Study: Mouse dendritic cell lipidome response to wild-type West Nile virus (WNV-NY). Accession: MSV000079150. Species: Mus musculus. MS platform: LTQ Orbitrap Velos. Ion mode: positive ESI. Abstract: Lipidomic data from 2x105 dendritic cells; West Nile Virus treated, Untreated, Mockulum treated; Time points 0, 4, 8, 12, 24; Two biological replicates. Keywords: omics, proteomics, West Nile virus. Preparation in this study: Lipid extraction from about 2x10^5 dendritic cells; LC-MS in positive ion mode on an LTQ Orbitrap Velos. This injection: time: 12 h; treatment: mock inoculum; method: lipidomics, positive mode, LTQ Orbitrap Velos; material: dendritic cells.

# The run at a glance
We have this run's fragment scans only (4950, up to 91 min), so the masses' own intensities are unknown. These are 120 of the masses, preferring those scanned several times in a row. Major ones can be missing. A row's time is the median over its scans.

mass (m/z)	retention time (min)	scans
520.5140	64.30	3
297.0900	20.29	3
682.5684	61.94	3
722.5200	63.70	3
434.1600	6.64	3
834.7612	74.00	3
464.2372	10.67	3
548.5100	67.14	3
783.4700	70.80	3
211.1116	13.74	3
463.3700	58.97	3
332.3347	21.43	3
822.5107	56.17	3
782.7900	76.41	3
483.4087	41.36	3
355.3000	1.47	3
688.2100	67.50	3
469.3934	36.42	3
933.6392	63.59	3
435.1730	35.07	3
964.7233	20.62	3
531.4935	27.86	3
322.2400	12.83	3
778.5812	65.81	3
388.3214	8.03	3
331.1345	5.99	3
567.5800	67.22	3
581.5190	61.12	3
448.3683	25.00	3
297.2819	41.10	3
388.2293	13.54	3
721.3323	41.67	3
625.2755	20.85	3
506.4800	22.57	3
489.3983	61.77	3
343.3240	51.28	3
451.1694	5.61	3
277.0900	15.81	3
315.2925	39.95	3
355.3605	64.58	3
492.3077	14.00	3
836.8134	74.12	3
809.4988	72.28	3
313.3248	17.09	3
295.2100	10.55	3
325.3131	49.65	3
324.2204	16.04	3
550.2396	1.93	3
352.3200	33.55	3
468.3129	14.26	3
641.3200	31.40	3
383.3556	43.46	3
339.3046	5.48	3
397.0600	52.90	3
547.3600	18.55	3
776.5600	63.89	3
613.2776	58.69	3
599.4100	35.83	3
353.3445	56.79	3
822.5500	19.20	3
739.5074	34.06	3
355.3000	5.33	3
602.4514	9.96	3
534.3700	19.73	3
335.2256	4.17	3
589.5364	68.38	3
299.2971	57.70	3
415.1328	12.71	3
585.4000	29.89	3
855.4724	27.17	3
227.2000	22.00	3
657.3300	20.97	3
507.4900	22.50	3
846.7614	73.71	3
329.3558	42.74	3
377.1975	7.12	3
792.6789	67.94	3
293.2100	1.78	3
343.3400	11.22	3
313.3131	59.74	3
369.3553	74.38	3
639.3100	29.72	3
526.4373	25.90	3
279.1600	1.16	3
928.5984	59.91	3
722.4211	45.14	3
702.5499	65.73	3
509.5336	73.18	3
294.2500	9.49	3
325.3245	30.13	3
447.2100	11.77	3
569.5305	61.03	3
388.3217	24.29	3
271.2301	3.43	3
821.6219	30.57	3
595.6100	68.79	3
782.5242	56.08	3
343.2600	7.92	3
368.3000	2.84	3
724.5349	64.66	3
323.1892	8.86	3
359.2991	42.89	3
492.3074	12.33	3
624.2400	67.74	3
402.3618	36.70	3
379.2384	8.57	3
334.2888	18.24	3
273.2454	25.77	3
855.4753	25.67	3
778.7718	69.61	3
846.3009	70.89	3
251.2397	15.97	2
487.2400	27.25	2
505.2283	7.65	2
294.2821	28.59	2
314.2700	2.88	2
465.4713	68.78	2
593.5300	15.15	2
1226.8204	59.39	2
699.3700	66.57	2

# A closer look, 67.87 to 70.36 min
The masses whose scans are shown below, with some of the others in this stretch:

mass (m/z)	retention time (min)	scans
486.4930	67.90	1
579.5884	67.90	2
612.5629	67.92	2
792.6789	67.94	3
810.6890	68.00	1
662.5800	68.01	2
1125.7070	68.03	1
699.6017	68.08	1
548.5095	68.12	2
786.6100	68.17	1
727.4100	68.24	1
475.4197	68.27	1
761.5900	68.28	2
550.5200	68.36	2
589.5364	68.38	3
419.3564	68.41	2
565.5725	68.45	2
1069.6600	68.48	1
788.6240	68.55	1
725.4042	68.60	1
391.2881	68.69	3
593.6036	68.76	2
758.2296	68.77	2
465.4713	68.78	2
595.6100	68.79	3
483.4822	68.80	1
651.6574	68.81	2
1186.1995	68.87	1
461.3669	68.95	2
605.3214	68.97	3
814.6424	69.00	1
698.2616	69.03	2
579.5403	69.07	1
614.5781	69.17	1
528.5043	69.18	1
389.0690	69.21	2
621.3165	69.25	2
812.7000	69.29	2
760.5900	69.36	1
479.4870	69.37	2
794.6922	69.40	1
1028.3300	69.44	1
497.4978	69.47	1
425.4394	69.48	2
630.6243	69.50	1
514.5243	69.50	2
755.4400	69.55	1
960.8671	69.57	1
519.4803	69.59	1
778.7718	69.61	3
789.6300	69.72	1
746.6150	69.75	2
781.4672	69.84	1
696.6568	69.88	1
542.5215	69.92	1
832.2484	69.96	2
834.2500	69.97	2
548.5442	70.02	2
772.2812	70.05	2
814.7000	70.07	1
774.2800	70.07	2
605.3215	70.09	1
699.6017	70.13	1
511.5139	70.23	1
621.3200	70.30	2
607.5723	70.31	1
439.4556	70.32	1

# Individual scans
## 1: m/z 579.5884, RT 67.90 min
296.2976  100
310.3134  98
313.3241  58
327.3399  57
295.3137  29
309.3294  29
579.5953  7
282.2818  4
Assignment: Tentatively N-[2-(heptadecanoylamino)ethyl]octadecanamide, CCCCCCCCCCCCCCCCCC(=O)NCCNC(=O)CCCCCCCCCCCCCCCC or a related isomer (C37H74N2O2, [M+H]+). (p = 0.66).
Peaks:
  327.3399 = C20H43N2O+
  313.3241 = C19H41N2O+
  310.3134 = C20H40NO+
  309.3294 = C20H41N2+
  296.2976 = C19H38NO+
  295.3137 = C19H39N2+
  282.2818 = C18H36NO+

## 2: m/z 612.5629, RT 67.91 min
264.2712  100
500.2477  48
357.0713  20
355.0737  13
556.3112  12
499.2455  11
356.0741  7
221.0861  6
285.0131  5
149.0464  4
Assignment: Best ion formula, uncertain: C37H74NO5+. This spectrum alone may not be enough to confirm it.

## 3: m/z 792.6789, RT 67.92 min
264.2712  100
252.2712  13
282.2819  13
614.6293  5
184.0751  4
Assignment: Likely the lipid HexCer 42:2;O2 (C48H91NO8, [M+H-H2O]+). (p = 0.82).
Peaks:
  614.6293 = C42H80NO+
  282.2819 = C18H36NO+
  264.2712 = C18H34N+
  252.2712 = C17H34N+

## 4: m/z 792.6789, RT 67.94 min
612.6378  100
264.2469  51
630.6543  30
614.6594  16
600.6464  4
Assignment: Composition C48H90NO7+; not identified further. This scan alone may not settle the call.

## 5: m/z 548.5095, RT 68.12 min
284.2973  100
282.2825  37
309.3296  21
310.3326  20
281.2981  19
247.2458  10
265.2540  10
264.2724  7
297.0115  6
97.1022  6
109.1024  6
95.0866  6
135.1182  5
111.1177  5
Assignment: Tentative formulas, best first: C35H66NO3+, score 0.59. Top candidate: [M+H]+ of C35H65NO3. If C35H66NO3+: assigned product ions: 284.2973 C18H38NO+, 282.2825 C18H36NO+, 265.2540 C18H33O+, 135.1182 C10H15+, 111.1177 C8H15+, 109.1024 C8H13+, 97.1022 C7H13+, 95.0866 C7H11+. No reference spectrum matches.

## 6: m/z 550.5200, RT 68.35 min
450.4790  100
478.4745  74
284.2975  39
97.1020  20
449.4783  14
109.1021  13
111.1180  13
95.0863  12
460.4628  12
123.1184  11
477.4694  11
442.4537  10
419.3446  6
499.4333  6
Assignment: Low-mass fragments fit 123.1184 C9H15+, 111.1180 C8H15+, 109.1021 C8H13+, 97.1020 C7H13+, 95.0863 C7H11+. No confident formula. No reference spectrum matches.

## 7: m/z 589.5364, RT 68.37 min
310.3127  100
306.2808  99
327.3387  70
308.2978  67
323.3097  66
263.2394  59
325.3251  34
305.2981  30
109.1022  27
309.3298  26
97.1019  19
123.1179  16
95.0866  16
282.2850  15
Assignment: Low-mass fragments fit 123.1179 C9H15+, 109.1022 C8H13+, 97.1019 C7H13+, 95.0866 C7H11+. No confident formula. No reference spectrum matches.

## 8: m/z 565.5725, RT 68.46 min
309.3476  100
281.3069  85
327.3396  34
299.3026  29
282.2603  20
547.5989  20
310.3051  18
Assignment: Composition C36H73N2O2+; not identified further. This scan alone may not settle the call. Some main peaks are unassigned, so the spectrum may be mixed.

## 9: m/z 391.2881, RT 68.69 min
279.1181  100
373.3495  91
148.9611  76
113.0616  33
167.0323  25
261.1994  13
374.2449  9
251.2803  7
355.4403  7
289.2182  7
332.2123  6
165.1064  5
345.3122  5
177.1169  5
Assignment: Best ion formula, uncertain: C24H39O4+. Some main peaks are unassigned, so the spectrum may be mixed.

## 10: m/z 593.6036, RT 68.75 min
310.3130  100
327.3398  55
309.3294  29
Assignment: Likely CCCCCCCCCCCCCCCCCC(=O)NCCNC(=O)CCCCCCCCCCCCCCCCC or a close isomer (C38H76N2O2, [M+H]+). (p = 0.75).
Peaks:
  327.3398 = C20H43N2O+
  310.3130 = C20H40NO+
  309.3294 = C20H41N2+

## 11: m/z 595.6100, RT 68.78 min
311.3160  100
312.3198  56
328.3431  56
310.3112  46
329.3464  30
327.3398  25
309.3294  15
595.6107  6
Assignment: Composition C38H77N2O2+; not identified further. What was isolated is the M+2 isotope of that ion.

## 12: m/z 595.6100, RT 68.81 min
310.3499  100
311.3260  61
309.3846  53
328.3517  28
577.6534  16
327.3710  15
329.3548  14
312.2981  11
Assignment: Composition C38H77N2O2+; not identified further. What was isolated is the M+2 isotope of that ion.

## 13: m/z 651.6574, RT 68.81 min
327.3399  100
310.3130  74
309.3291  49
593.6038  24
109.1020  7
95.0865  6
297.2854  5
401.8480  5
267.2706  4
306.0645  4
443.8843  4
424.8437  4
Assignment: Low-mass fragments fit 109.1020 C8H13+, 95.0865 C7H11+. Tentative formulas, best first: C40H83N4O2+, score 0.35. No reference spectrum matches.

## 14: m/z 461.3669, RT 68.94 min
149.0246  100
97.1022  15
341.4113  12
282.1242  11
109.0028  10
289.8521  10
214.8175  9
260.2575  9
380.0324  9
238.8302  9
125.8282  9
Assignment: Best ion formula, uncertain: C29H49O4+. (p = 0.74).
Chance of each structure for C29H48O4 [M+H]+:
  1-O-decyl 2-O-undecyl benzene-1,2-dicarboxylate, CCCCCCCCCCCOC(=O)c1ccccc1C(=O)OCCCCCCCCCC, p=27%
  1-O-decyl 2-O-(9-methyldecyl) benzene-1,2-dicarboxylate, CCCCCCCCCCOC(=O)c1ccccc1C(=O)OCCCCCCCCC(C)C, p=6%
  1-O-hexadecyl 2-O-(3-methylbutyl) benzene-1,2-dicarboxylate, CCCCCCCCCCCCCCCCOC(=O)c1ccccc1C(=O)OCCC(C)C, p=4%
  CCCCCCCCCCCCCCOC(=O)c1ccccc1C(=O)OC(C)CCC(C)C, p=3%
  2-O-(8-methylnonyl) 1-O-undecyl benzene-1,2-dicarboxylate, CCCCCCCCCCCOC(=O)c1ccccc1C(=O)OCCCCCCCC(C)C, p=3%
  other, p=57%
Peaks:
  149.0246 = C8H5O3+
  97.1022 = C7H13+

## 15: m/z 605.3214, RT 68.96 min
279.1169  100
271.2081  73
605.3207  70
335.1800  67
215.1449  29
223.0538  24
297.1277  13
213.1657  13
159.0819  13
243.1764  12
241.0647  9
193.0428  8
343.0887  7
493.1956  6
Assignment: Formula C33H50O6P2, ion [M+H]+. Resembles Bis (2,4-di-tert-butylphenyl) pentaerythritol diphosphite (CC(C)(C)c1ccc(OP2OCC3(CO2)COP(Oc2ccc(C(C)(C)C)cc2C(C)(C)C)OC3)c(C(C)(C)C)c1) but not peak for peak; possibly an isomer.
Peaks:
  605.3207 = precursor
  335.1800 = C19H28O3P+
  279.1169 = C15H20O3P+
  271.2081 = C19H27O+
  243.1764 = C17H23O+
  223.0538 = C11H12O3P+
  215.1449 = C15H19O+
  213.1657 = C16H21+
  159.0819 = C11H11O+

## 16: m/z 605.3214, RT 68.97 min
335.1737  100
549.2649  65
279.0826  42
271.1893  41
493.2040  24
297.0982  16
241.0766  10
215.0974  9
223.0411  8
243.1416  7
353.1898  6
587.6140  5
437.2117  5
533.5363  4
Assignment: Best ion formula, uncertain: C33H51O6P2+. This scan alone may not settle the call.

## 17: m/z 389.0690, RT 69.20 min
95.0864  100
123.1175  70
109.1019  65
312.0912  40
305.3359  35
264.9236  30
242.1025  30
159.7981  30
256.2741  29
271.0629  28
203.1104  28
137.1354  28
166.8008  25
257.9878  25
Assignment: Low-mass fragments fit 123.1175 C9H15+, 109.1019 C8H13+, 95.0864 C7H11+. No confident formula. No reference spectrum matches.

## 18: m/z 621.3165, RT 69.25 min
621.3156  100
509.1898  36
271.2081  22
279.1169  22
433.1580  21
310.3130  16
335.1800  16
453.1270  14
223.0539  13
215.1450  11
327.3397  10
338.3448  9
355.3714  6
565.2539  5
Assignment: Likely formula C33H50O7P2 ([M+H]+, ion C33H51O7P2+). (p = 0.94). Likely class: Benzene and substituted derivatives.
Peaks:
  621.3156 = precursor
  565.2539 = C29H43O7P2+
  509.1898 = C25H35O7P2+
  453.1270 = C21H27O7P2+
  433.1580 = C19H31O7P2+
  335.1800 = C19H28O3P+
  279.1169 = C15H20O3P+
  271.2081 = C19H27O+
  223.0539 = C11H12O3P+
  215.1450 = C15H19O+

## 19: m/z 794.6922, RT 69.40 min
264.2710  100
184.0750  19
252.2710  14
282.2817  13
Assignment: Likely formula C48H93NO8 ([M+H-H2O]+, ion C48H92NO7+). (p = 0.96).
Peaks:
  282.2817 = C18H36NO+
  264.2710 = C18H34N+
  252.2710 = C17H34N+

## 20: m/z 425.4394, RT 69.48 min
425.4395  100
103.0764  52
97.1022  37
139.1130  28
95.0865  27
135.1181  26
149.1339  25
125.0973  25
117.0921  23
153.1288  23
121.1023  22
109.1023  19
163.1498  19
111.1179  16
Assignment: Composition C28H57O2+; not identified further. (p = 0.98).
Peaks:
  425.4395 = precursor
  163.1498 = C12H19+
  153.1288 = C10H17O+
  149.1339 = C11H17+
  139.1130 = C9H15O+
  135.1181 = C10H15+
  125.0973 = C8H13O+
  121.1023 = C9H13+
  117.0921 = C6H13O2+
  111.1179 = C8H15+
  109.1023 = C8H13+
  103.0764 = C5H11O2+
  97.1022 = C7H13+
  95.0865 = C7H11+

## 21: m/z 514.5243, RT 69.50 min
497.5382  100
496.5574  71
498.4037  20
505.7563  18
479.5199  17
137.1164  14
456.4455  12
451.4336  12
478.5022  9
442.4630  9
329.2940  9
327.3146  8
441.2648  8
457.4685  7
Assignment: Best ion formula, uncertain: C32H68NO3+. This ion alone may not settle the call. Some main peaks are unassigned, so the spectrum may be mixed.

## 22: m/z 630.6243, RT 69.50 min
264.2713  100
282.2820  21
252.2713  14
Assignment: Fragments are those of a ceramide. Mass fits Cer 18:1;O2/24:1, C42H81NO3, as [M+H-H2O]+.
Peaks:
  282.2820 = C18H36NO+
  264.2713 = C18H34N+
  252.2713 = C17H34N+

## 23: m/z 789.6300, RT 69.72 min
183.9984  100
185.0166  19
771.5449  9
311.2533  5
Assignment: Best ion formula, uncertain: C44H87NO8P+. What was isolated is the M+1 isotope of that ion.

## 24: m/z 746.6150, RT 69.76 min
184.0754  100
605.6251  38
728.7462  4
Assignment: Lipid: PC O-34:1 (C42H84NO7P, [M+H]+).
Peaks:
  184.0754 = C5H15NO4P+

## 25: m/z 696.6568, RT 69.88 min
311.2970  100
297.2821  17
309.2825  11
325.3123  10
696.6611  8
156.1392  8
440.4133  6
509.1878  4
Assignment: Composition C43H86NO5+; not identified further. (p = 0.99).
Peaks:
  696.6611 = precursor
  440.4133 = C27H54NO3+
  325.3123 = C21H41O2+
  311.2970 = C20H39O2+
  309.2825 = C20H37O2+
  297.2821 = C19H37O2+
  156.1392 = C9H18NO+

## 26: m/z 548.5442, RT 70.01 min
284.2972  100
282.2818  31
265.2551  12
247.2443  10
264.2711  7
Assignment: Composition C36H70NO2+; not identified further. (p = 1.00).
Peaks:
  284.2972 = C18H38NO+
  282.2818 = C18H36NO+
  265.2551 = C18H33O+
  264.2711 = C18H34N+
  247.2443 = C18H31+

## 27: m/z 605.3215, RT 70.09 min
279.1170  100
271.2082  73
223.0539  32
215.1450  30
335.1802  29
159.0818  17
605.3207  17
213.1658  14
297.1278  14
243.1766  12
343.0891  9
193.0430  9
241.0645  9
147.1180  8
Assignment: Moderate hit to Bis (2,4-di-tert-butylphenyl) pentaerythritol diphosphite, O1CC2(COP(Oc3ccc(C(C)(C)C)cc3C(C)(C)C)OC2)COP1Oc1ccc(C(C)(C)C)cc1C(C)(C)C; C33H50O6P2 as [M+H]+. The formula is firmer than the structure.
Peaks:
  605.3207 = precursor
  335.1802 = C19H28O3P+
  279.1170 = C15H20O3P+
  271.2082 = C19H27O+
  243.1766 = C17H23O+
  223.0539 = C11H12O3P+
  215.1450 = C15H19O+
  213.1658 = C16H21+
  159.0818 = C11H11O+

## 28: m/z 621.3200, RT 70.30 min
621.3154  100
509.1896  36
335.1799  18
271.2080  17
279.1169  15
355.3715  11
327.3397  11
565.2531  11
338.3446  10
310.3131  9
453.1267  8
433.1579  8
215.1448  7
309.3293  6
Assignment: Likely formula C33H50O7P2 ([M+H]+, ion C33H51O7P2+). (p = 0.92). Likely class: Benzene and substituted derivatives.
Peaks:
  621.3154 = precursor
  565.2531 = C29H43O7P2+
  509.1896 = C25H35O7P2+
  453.1267 = C21H27O7P2+
  433.1579 = C19H31O7P2+
  335.1799 = C19H28O3P+
  279.1169 = C15H20O3P+
  271.2080 = C19H27O+
  215.1448 = C15H19O+

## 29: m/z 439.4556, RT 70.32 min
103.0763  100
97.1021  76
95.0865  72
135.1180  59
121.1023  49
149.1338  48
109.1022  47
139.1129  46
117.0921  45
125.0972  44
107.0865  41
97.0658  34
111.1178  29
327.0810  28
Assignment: Likely formula C29H58O2 ([M+H]+, ion C29H59O2+). (p = 0.95).
Chance of each structure for C29H58O2 [M+H]+:
  Methyl octacosanoate, CCCCCCCCCCCCCCCCCCCCCCCCCCCC(=O)OC, p=24%
  ethyl heptacosanoate, CCCCCCCCCCCCCCCCCCCCCCCCCCC(=O)OCC, p=4%
  pentyl tetracosanoate, CCCCCCCCCCCCCCCCCCCCCCCC(=O)OCCCCC, p=4%
  other, p=68%
Peaks:
  149.1338 = C11H17+
  139.1129 = C9H15O+
  135.1180 = C10H15+
  125.0972 = C8H13O+
  121.1023 = C9H13+
  117.0921 = C6H13O2+
  111.1178 = C8H15+
  109.1022 = C8H13+
  107.0865 = C8H11+
  103.0763 = C5H11O2+
  97.1021 = C7H13+
  97.0658 = C6H9O+
  95.0865 = C7H11+

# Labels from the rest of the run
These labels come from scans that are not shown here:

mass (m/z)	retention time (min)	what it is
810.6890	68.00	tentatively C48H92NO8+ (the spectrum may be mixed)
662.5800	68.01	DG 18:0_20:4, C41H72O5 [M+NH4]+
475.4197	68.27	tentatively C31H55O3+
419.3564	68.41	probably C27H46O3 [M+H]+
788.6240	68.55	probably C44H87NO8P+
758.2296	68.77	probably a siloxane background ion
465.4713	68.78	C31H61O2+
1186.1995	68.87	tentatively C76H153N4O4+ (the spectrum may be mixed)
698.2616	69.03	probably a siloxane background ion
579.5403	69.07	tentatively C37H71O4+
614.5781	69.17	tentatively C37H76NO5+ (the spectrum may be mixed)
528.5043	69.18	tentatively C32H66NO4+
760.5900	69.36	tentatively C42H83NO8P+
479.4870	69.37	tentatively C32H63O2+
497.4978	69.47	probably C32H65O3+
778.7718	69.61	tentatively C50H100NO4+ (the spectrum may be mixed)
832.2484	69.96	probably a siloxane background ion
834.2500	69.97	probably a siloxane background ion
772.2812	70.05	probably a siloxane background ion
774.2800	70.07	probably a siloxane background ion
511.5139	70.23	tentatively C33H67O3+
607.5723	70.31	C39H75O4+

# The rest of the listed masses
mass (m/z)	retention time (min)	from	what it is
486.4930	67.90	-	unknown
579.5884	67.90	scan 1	tentatively N-[2-(heptadecanoylamino)ethyl]octadecanamide or an isomer, C37H74N2O2 [M+H]+, usually a lab contaminant
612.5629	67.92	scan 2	tentatively C37H74NO5+
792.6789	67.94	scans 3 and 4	likely HexCer 42:2;O2, C48H91NO8 [M+H-H2O]+
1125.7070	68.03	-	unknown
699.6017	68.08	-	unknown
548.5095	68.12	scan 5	unknown
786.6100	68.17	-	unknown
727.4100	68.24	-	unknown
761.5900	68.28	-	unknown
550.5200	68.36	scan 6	unknown
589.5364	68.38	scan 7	unknown
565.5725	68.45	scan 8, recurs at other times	probably C36H73N2O2+ (the spectrum may be mixed) (perhaps background, or a peak's tail)
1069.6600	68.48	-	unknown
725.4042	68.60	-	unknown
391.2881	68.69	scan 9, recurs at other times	tentatively C24H39O4+ (the spectrum may be mixed) (perhaps background, or a peak's tail)
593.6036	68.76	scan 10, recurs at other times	likely CCCCCCCCCCCCCCCCCC(=O)NCCNC(=O)CCCCCCCCCCCCCCCCC or an isomer, C38H76N2O2 [M+H]+, usually a lab contaminant (perhaps background, or a peak's tail)
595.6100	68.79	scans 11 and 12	perhaps an isotope peak of C38H77N2O2+
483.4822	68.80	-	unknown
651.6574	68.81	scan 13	unknown
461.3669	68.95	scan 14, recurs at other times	tentatively C29H49O4+ (perhaps background, or a peak's tail)
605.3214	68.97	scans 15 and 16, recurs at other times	tentatively Bis (2,4-di-tert-butylphenyl) pentaerythritol diphosphite or an isomer, C33H50O6P2 [M+H]+, usually a lab contaminant (perhaps background, or a peak's tail)
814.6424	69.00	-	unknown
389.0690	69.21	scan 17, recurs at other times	unknown (perhaps background, or a peak's tail)
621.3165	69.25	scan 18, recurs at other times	probably C33H50O7P2 [M+H]+ (perhaps background, or a peak's tail)
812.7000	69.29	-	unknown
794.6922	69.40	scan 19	probably C48H93NO8 [M+H-H2O]+
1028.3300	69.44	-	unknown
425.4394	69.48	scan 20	C28H57O2+
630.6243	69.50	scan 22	Cer 18:1;O2/24:1, C42H81NO3 [M+H-H2O]+
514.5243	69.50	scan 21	tentatively C32H68NO3+ (the spectrum may be mixed)
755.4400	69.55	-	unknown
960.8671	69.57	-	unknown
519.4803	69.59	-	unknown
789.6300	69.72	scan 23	perhaps an isotope peak of C44H87NO8P+
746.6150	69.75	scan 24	PC O-34:1, C42H84NO7P [M+H]+
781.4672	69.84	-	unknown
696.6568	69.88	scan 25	C43H86NO5+
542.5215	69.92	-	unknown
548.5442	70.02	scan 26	C36H70NO2+
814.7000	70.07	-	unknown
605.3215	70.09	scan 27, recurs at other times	tentatively Bis (2,4-di-tert-butylphenyl) pentaerythritol diphosphite or an isomer, C33H50O6P2 [M+H]+, usually a lab contaminant (perhaps background, or a peak's tail)
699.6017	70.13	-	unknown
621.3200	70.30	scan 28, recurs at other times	probably C33H50O7P2 [M+H]+ (perhaps background, or a peak's tail)
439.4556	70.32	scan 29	probably C29H58O2 [M+H]+